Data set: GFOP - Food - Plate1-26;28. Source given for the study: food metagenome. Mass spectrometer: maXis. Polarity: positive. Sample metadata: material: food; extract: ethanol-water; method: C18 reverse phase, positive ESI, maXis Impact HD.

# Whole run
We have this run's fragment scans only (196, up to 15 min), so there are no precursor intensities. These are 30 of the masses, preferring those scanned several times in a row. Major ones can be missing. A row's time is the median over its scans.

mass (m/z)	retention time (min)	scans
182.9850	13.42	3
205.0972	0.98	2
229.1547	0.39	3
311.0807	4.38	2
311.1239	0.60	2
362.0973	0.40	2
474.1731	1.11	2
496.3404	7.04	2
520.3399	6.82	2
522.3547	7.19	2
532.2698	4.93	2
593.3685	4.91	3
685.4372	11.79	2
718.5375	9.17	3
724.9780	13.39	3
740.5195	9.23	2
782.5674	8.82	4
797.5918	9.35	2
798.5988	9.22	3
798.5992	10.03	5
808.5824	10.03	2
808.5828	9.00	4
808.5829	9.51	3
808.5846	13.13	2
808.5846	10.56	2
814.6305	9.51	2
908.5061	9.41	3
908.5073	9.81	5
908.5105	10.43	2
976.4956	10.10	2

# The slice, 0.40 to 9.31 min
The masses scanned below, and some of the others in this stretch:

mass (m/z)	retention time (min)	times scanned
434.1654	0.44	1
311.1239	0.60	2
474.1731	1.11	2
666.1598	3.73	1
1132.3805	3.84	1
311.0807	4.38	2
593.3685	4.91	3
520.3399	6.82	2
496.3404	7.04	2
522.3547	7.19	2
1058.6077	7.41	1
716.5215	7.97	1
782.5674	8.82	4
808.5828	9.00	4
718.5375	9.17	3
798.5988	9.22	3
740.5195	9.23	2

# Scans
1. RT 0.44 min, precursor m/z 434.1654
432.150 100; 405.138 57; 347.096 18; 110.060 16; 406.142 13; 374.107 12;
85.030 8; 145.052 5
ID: Ion formula probably C18H28NO11+. A better scan would help confirm this.

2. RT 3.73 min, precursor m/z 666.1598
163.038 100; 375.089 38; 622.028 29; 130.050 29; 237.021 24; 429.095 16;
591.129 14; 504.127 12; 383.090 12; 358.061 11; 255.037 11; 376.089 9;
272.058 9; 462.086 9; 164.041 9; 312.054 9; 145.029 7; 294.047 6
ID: Neutral losses: C2H5NO2 to 591.129. No confident formula. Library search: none.

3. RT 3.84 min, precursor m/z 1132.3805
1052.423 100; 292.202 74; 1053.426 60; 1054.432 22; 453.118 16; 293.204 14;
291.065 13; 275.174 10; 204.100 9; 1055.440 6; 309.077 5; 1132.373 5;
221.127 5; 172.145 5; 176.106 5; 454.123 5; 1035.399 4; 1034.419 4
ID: Neutral losses: SO3 to 1052.423. No confident formula. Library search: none.

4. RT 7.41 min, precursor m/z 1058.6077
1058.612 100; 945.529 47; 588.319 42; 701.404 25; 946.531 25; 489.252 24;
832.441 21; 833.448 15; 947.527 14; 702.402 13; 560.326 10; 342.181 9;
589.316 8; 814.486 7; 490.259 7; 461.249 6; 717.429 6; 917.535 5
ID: C56H84N9O9S+; most likely C56H83N9O9S as [M+H]+. No structure assigned.
Peak assignments:
1058.612 C56H84N9O9S+ (precursor)
833.448 C49H61N4O8+
Ranked candidates for C56H83N9O9S [M+H]+:
Cyclolinopeptide B, CCC(C)C1NC(=O)C(C(C)C)NC(=O)C(Cc2ccccc2)NC(=O)C(Cc2ccccc2)NC(=O)C2CCCN2C(=O)C2CCCN2C(=O)C(C(C)CC)NC(=O)C(CC(C)C)NC(=O)C(CCSC)NC1=O, p=0.47
CCC(C)C1NC(=O)C(CCSC)NC(=O)C(C(C)CC)NC(=O)C(C(C)C)NC(=O)C(Cc2ccccc2)NC(=O)C(Cc2ccccc2)NC(=O)C2CCCN2C(=O)C2CCCN2C(=O)C(C(C)CC)NC1=O, p=0.13
other, p=0.40

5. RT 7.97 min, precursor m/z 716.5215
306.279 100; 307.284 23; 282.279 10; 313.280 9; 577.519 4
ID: [M+H]+ of C39H74NO8P; a weak lead is LNAPE 16:0/N-18:2, CCCCCC=CCC=CCCCCCCCC(=O)NCCOP(=O)(O)OCC(O)COC(=O)CCCCCCCCCCCCCCC or something close to it. Class: Glycerophospholipids.
Peak assignments:
306.279 C20H36NO+
282.279 C18H36NO+

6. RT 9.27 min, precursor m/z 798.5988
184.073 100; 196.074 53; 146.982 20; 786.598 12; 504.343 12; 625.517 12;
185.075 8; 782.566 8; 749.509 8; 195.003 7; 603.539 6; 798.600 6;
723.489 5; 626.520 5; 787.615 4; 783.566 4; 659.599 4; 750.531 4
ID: C45H85NO8P+; most likely C45H84NO8P as [M+H]+. No structure assigned.
Peak assignments:
798.600 C45H85NO8P+ (precursor)
659.599 C43H79O4+
625.517 C34H74O7P+
504.343 C26H51NO6P+
196.074 C6H15NO4P+
184.073 C5H15NO4P+

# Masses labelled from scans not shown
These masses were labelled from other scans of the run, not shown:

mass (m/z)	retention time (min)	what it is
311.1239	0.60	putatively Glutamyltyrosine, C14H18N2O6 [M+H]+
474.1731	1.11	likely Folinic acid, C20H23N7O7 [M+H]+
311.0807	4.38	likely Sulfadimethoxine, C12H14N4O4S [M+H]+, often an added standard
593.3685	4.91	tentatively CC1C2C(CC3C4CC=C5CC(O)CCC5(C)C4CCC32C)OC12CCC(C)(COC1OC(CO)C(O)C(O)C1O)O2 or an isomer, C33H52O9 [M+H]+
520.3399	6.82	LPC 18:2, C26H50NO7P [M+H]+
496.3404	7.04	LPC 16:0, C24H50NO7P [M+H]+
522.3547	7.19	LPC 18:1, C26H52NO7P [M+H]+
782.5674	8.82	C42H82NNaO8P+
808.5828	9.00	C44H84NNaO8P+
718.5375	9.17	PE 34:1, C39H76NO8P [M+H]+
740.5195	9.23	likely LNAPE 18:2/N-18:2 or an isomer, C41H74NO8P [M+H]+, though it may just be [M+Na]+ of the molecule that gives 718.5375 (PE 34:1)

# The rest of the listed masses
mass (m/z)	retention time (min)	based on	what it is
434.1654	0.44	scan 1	tentatively C18H28NO11+
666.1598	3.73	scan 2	unknown
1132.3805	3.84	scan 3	unknown
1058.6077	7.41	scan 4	probably C56H83N9O9S [M+H]+
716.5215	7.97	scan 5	tentatively LNAPE 16:0/N-18:2 or an isomer, C39H74NO8P [M+H]+
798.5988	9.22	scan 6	probably C45H84NO8P [M+H]+